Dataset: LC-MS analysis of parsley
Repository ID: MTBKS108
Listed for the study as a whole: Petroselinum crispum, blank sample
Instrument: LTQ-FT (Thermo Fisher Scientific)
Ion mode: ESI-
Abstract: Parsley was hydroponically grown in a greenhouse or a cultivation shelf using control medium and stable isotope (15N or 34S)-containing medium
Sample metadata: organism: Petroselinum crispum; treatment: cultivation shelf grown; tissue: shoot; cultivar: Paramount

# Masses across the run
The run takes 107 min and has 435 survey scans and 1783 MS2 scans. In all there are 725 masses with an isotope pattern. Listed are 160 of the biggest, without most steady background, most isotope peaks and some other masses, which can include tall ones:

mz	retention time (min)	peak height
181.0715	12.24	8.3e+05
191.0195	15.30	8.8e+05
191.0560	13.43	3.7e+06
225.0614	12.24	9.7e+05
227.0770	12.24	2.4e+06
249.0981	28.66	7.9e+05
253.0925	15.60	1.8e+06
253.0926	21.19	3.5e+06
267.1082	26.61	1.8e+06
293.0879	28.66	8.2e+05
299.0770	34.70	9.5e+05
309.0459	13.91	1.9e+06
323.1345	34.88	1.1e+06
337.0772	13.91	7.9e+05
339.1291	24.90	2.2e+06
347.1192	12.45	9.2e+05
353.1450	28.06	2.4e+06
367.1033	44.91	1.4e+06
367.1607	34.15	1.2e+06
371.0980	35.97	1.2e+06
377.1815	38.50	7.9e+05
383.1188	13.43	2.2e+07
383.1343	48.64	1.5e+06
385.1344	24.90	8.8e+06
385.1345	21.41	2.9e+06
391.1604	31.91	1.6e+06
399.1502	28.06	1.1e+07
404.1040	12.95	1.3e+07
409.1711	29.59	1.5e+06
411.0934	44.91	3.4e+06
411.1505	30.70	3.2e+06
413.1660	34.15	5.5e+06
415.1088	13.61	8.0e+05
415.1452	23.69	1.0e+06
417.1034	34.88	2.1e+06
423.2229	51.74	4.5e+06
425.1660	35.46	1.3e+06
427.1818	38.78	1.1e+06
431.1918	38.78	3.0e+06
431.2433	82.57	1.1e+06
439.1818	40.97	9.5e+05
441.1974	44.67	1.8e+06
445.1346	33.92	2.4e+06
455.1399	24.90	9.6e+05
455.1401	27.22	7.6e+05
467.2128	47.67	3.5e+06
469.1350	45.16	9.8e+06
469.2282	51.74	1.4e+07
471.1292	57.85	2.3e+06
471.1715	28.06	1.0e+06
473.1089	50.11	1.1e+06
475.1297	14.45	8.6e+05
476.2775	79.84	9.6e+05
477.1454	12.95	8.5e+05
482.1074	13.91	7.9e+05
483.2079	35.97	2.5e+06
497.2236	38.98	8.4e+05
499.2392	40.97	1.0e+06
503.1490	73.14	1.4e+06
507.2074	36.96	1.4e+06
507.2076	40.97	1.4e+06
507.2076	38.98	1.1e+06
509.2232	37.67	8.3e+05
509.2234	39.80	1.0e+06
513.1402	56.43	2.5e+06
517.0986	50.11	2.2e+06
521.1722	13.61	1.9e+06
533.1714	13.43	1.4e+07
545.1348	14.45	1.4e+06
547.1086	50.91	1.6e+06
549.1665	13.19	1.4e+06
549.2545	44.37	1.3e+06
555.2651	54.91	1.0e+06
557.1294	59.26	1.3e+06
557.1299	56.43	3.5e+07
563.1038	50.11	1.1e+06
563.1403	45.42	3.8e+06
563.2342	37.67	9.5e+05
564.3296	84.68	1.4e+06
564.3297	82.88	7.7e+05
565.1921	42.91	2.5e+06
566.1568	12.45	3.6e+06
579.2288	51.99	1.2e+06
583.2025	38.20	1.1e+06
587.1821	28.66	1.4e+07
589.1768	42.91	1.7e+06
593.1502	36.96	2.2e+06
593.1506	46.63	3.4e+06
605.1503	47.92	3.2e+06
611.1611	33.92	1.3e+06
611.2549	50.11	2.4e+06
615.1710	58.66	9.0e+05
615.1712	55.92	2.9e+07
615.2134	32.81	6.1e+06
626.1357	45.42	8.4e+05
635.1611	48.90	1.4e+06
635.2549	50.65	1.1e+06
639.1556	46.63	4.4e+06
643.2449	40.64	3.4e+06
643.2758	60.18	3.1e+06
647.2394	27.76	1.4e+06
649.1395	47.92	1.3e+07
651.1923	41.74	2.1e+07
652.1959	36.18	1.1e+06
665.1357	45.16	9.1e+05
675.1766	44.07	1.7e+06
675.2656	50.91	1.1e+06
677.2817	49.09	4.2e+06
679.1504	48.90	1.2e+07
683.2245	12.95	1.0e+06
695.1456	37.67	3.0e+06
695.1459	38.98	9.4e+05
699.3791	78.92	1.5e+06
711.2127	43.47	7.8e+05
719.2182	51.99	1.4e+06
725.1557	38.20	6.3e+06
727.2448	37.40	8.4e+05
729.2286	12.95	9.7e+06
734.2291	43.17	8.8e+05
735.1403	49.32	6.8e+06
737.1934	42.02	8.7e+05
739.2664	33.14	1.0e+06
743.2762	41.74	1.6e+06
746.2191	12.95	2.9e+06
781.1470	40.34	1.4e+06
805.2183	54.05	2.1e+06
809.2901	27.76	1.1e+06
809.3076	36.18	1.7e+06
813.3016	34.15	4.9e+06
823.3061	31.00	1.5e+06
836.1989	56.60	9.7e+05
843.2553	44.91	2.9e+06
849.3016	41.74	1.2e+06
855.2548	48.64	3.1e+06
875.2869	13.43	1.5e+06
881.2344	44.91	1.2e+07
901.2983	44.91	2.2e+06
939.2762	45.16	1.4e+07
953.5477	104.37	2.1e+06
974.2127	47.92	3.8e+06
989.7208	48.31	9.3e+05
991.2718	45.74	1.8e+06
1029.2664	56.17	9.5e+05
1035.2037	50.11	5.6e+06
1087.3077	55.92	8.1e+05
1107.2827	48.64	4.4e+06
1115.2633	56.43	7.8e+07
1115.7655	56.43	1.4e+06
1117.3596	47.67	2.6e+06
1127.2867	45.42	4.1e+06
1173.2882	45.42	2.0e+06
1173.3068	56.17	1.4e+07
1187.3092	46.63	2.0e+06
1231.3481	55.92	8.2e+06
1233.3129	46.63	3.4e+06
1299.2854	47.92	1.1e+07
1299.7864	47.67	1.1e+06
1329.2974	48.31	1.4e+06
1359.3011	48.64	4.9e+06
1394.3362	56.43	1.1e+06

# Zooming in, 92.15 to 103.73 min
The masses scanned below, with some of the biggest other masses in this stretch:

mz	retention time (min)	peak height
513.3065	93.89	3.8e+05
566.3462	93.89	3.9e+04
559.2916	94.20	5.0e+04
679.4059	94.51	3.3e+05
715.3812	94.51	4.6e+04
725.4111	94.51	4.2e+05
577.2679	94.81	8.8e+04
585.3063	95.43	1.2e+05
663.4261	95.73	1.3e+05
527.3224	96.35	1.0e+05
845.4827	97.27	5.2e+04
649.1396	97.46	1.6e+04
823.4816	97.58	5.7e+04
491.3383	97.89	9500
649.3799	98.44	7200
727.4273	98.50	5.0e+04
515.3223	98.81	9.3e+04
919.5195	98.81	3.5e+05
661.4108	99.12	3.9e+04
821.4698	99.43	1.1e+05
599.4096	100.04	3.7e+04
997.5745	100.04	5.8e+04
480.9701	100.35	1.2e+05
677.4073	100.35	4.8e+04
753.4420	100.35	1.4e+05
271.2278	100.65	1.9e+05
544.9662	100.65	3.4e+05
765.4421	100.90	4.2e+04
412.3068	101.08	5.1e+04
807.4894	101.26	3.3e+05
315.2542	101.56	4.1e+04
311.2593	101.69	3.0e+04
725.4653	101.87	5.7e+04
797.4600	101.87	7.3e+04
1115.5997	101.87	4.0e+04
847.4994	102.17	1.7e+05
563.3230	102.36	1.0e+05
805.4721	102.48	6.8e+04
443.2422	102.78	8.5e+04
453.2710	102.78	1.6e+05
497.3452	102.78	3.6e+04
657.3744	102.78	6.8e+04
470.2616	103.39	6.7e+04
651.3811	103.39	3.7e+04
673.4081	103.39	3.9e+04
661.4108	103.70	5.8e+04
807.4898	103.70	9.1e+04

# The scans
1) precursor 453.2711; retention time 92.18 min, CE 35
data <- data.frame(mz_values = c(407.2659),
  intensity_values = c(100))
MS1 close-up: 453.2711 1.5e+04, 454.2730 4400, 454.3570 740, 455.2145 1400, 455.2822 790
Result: Mass differences fit CH2O2 to 407.2659. Formula candidates: C22H37N4O6-, score 0.66. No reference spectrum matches.

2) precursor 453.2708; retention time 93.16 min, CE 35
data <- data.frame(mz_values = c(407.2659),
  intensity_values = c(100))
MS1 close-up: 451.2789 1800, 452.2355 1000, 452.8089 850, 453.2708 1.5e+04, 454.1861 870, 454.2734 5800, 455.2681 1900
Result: Mass differences fit CH2O2 to 407.2659. Formula candidates: C21H41O10-, score 0.77; C22H37N4O6-, score 0.08. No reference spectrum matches.

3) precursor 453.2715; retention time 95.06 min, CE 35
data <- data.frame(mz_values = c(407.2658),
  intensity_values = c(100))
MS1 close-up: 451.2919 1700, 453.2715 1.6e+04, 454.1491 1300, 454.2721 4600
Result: Tentative composition C22H37N4O6-. Estimated probability 0.73.
Peak formulas, by exact mass:
- 407.2658 = C21H35N4O4-

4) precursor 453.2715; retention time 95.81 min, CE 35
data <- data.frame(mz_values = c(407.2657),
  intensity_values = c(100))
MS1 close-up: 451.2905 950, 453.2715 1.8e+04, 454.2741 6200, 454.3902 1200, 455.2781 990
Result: Mass differences fit CH2O2 to 407.2657. Formula candidates: C22H37N4O6-, score 0.63. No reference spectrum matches.

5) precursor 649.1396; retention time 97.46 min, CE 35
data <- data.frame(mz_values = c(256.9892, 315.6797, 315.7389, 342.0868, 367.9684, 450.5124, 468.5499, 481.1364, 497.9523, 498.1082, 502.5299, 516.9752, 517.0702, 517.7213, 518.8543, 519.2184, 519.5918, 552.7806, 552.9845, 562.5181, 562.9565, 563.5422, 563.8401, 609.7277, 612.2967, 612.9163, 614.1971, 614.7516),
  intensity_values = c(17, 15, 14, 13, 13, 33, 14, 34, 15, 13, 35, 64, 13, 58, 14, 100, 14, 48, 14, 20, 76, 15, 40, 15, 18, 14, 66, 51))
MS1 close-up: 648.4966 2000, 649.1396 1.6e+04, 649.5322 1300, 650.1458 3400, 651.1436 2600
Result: Likely inorganic or metal-containing ion. Estimated probability 0.65.

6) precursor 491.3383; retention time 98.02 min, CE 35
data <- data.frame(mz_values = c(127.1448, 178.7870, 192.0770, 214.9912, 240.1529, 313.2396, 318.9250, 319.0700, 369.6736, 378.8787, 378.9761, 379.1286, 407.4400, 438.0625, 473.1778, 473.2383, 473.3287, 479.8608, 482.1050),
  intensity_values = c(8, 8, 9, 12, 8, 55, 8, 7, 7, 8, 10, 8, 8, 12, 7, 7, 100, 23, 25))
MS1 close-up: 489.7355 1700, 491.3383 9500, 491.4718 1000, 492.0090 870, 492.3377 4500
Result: Mass differences fit H2O to 473.3287. Formula candidates: C29H47O6-, score 0.83; C30H43N4O2-, score 0.16. The first would be C29H48O6 as [M-H]-. Under C29H47O6-: fragment formulas: 473.3287 C29H45O5-, 313.2396 C18H33O4-. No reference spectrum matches.

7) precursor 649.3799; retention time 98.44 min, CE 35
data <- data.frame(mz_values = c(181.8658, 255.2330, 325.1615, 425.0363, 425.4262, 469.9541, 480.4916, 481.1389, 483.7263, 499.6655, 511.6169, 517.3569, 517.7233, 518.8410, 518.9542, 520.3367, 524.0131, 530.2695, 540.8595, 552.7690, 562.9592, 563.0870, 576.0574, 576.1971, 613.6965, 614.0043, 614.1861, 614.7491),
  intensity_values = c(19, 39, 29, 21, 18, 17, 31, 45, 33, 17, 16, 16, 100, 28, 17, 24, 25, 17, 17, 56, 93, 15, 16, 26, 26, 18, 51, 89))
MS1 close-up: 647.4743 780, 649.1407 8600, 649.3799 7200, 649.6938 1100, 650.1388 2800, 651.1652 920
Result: Tentative composition C32H57O13-. Some main peaks are unassigned, so the spectrum may be mixed. The spectrum may be mixed.

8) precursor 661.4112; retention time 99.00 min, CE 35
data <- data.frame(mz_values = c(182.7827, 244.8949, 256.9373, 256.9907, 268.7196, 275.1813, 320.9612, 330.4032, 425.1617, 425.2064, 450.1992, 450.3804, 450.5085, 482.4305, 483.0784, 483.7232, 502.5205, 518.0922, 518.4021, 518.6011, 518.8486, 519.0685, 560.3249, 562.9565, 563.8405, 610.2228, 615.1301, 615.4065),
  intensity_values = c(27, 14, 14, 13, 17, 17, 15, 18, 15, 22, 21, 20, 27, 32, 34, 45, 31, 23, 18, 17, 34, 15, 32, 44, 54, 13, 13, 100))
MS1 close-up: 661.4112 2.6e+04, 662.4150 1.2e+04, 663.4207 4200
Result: Tentative composition C41H57O7-. Some main peaks are unassigned, so the spectrum may be mixed.

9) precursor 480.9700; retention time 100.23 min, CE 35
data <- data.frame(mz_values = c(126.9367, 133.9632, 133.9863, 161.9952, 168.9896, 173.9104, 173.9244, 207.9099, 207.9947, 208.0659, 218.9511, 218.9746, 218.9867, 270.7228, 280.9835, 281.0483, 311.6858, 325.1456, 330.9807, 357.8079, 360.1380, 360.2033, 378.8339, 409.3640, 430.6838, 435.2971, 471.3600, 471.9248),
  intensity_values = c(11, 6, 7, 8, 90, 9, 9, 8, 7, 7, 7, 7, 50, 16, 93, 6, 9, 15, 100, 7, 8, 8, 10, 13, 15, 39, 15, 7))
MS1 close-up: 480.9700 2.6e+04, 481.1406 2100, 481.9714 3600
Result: Likely inorganic or metal-containing ion. Estimated probability 0.65.

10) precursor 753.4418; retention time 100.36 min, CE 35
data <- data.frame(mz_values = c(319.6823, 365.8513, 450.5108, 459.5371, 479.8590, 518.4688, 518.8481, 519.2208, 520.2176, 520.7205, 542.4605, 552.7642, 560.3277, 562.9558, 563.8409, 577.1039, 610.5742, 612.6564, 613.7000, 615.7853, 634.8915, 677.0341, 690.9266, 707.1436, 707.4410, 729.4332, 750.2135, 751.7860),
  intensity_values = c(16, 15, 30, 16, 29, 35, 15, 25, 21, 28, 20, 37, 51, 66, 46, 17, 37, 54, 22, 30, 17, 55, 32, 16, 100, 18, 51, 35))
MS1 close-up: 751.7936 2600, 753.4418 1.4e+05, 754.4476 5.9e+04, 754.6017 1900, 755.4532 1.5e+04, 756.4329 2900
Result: Tentative composition C40H65O13-. Some main peaks are unassigned, so the spectrum may be mixed.

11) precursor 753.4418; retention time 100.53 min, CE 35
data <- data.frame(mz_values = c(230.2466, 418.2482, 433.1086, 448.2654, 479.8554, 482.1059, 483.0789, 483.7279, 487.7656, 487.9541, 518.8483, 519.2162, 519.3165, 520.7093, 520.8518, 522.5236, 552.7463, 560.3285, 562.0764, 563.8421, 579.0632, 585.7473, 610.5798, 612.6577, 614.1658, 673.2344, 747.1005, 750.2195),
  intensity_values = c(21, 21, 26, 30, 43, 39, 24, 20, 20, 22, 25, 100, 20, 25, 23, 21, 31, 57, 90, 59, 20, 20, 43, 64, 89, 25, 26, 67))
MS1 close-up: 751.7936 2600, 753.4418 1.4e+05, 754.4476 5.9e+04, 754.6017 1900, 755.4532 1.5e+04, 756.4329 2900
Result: Tentative composition C40H65O13-. This scan alone may not settle the call. Some main peaks are unassigned, so the spectrum may be mixed.

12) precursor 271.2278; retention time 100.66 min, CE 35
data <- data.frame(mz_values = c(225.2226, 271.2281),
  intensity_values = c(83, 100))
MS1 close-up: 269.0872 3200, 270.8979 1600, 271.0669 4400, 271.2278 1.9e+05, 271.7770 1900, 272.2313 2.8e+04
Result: Composition C16H31O3-; not identified further. Estimated probability 1.00. Likely class: Fatty Acyls.
Peak formulas, by exact mass:
- 271.2281 = C16H31O3- precursor
- 225.2226 = C15H29O-

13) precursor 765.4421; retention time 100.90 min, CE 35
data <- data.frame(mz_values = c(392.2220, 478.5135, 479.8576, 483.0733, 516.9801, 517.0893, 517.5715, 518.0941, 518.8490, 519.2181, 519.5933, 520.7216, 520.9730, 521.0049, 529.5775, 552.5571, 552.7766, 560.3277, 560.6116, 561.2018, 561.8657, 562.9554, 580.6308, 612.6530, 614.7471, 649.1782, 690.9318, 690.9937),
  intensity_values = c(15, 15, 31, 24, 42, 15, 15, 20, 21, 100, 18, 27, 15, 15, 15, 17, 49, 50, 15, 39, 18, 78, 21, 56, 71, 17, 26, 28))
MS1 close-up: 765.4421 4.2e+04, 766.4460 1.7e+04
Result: Tentative composition C41H65O13-. Some main peaks are unassigned, so the spectrum may be mixed.

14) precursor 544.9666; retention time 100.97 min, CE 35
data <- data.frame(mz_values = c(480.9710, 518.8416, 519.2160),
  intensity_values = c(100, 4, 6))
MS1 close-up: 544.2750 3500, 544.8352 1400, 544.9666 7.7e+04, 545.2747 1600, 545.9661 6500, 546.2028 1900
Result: Likely inorganic or metal-containing ion. Estimated probability 0.80.

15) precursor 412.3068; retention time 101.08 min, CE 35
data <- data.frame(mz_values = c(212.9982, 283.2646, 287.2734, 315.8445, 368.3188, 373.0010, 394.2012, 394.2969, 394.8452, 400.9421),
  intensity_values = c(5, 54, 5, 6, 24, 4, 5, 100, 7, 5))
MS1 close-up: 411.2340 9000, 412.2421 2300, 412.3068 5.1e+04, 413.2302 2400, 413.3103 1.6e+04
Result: Composition C23H42NO5-; not identified further. Estimated probability 0.91.
Chance of each structure for C23H43NO5 [M-H]-:
- Glu-C18:0, CCCCCCCCCCCCCCCCCC(=O)NC(CCC(=O)O)C(=O)O: 0.31
- 4-amino-5-octadecanoyloxy-5-oxopentanoic acid, CCCCCCCCCCCCCCCCCC(=O)OC(=O)C(N)CCC(=O)O: 0.05
- not listed: 0.64
Peak formulas, by exact mass:
- 394.2969 = C23H40NO4-
- 368.3188 = C22H42NO3-
- 287.2734 = C21H35-
- 283.2646 = C18H35O2-

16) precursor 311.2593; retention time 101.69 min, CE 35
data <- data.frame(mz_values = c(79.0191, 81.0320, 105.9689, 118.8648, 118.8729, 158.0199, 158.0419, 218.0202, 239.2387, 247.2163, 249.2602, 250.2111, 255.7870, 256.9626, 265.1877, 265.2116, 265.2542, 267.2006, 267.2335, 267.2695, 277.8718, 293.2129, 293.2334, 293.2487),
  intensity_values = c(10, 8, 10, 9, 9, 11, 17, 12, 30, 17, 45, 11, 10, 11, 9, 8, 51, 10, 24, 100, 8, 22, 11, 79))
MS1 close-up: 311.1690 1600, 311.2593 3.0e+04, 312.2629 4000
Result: Composition C19H35O3-; not identified further. Estimated probability 0.93.
Peak formulas, by exact mass:
- 293.2487 = C19H33O2-
- 267.2695 = C18H35O-
- 267.2335 = C17H31O2-
- 265.2542 = C18H33O-
- 239.2387 = C16H31O-
- 79.0191 = C5H3O-

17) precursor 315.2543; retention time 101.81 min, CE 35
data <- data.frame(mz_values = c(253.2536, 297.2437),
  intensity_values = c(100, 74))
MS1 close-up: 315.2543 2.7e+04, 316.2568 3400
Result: Composition C18H35O4-; not identified further. Estimated probability 0.98.
Chance of each structure for C18H36O4 [M-H]-:
- 9,18-dihydroxyoctadecanoic acid, O=C(O)CCCCCCCC(O)CCCCCCCCCO: 0.06
- 9,10-Dihydroxystearic acid, CCCCCCCCC(O)C(O)CCCCCCCC(=O)O: 0.05
- 10,18-dihydroxyoctadecanoic acid, O=C(O)CCCCCCCCC(O)CCCCCCCCO: 0.04
- not listed: 0.85
Peak formulas, by exact mass:
- 297.2437 = C18H33O3-
- 253.2536 = C17H33O-

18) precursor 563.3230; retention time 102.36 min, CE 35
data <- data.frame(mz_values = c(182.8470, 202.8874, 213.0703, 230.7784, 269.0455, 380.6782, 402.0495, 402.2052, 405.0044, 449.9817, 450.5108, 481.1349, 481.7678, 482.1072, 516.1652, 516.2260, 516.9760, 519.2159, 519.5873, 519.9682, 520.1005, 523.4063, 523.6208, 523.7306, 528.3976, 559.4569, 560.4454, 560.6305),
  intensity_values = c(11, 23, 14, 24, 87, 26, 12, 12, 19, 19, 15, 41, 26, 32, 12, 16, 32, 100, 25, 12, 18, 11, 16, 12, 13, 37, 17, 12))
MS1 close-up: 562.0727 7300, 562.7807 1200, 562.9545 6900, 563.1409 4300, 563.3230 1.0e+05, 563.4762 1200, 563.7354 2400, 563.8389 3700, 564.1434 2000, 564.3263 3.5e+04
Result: Tentative composition C31H47O9-. Some main peaks are unassigned, so the spectrum may be mixed.

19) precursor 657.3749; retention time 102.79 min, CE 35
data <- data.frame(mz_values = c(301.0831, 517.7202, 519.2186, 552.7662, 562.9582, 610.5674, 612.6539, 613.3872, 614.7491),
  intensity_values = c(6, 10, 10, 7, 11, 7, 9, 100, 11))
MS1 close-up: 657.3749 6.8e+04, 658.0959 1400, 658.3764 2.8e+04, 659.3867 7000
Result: Mass differences fit CO2 to 613.3872. Formula candidates: C36H53N2O9-, score 0.13. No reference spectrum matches.

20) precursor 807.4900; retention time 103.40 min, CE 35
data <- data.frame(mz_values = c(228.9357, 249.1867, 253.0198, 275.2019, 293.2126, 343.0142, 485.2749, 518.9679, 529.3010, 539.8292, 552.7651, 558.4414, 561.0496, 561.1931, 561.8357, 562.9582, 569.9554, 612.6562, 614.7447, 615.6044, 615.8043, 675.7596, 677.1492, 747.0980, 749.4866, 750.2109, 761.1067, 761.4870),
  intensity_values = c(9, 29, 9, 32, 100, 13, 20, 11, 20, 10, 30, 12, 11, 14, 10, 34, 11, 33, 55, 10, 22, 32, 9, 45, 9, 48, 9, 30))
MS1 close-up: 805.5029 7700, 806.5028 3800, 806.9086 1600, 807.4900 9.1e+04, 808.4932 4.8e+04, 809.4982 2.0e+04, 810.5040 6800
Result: Tentative composition C44H71O13-. Some main peaks are unassigned, so the spectrum may be mixed.

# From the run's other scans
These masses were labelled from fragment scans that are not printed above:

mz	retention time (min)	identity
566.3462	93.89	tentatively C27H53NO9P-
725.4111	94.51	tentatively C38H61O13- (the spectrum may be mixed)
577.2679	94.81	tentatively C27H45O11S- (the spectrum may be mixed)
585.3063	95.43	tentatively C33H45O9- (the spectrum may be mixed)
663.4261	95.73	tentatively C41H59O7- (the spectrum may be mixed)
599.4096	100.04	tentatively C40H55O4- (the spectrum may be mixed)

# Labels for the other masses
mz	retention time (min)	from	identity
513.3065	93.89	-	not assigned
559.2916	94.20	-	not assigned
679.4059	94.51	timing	probably [M-H]- of the molecule that gives 725.4111 (tentatively C37H60O11)
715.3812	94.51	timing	probably [M+Cl]- of the molecule that gives 725.4111 (tentatively C37H60O11)
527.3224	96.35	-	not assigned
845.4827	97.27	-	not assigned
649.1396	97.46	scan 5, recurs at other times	probably an inorganic or metal-containing ion (perhaps background, or a peak's tail)
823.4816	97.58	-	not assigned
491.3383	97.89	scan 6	not assigned
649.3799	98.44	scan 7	tentatively C32H57O13- (the spectrum may be mixed)
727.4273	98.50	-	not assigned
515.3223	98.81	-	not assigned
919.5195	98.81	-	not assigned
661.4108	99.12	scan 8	tentatively C41H57O7- (the spectrum may be mixed)
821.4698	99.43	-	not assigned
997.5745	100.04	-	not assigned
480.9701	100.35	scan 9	probably an inorganic or metal-containing ion
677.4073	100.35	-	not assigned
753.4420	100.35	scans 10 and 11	tentatively C40H65O13- (the spectrum may be mixed)
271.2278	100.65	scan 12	C16H31O3-
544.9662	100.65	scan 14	probably an inorganic or metal-containing ion
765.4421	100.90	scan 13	tentatively C41H65O13- (the spectrum may be mixed)
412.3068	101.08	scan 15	C23H42NO5-
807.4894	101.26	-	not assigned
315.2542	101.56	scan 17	C18H35O4-
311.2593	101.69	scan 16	C19H35O3-
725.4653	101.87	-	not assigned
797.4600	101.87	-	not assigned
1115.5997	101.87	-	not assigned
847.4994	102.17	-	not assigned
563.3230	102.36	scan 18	tentatively C31H47O9- (the spectrum may be mixed)
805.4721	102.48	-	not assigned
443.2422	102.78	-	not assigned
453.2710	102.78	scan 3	tentatively C22H37N4O6-
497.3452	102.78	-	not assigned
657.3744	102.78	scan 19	not assigned
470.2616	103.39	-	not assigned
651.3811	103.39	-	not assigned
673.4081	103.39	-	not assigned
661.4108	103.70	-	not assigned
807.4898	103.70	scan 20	tentatively C44H71O13- (the spectrum may be mixed)

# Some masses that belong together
- At 94.51 min, 3 masses probably come from one molecule, C37H60O11: 725.4111 [M+HCOO]-, 679.4059 [M-H]- and 715.3812 [M+Cl]-.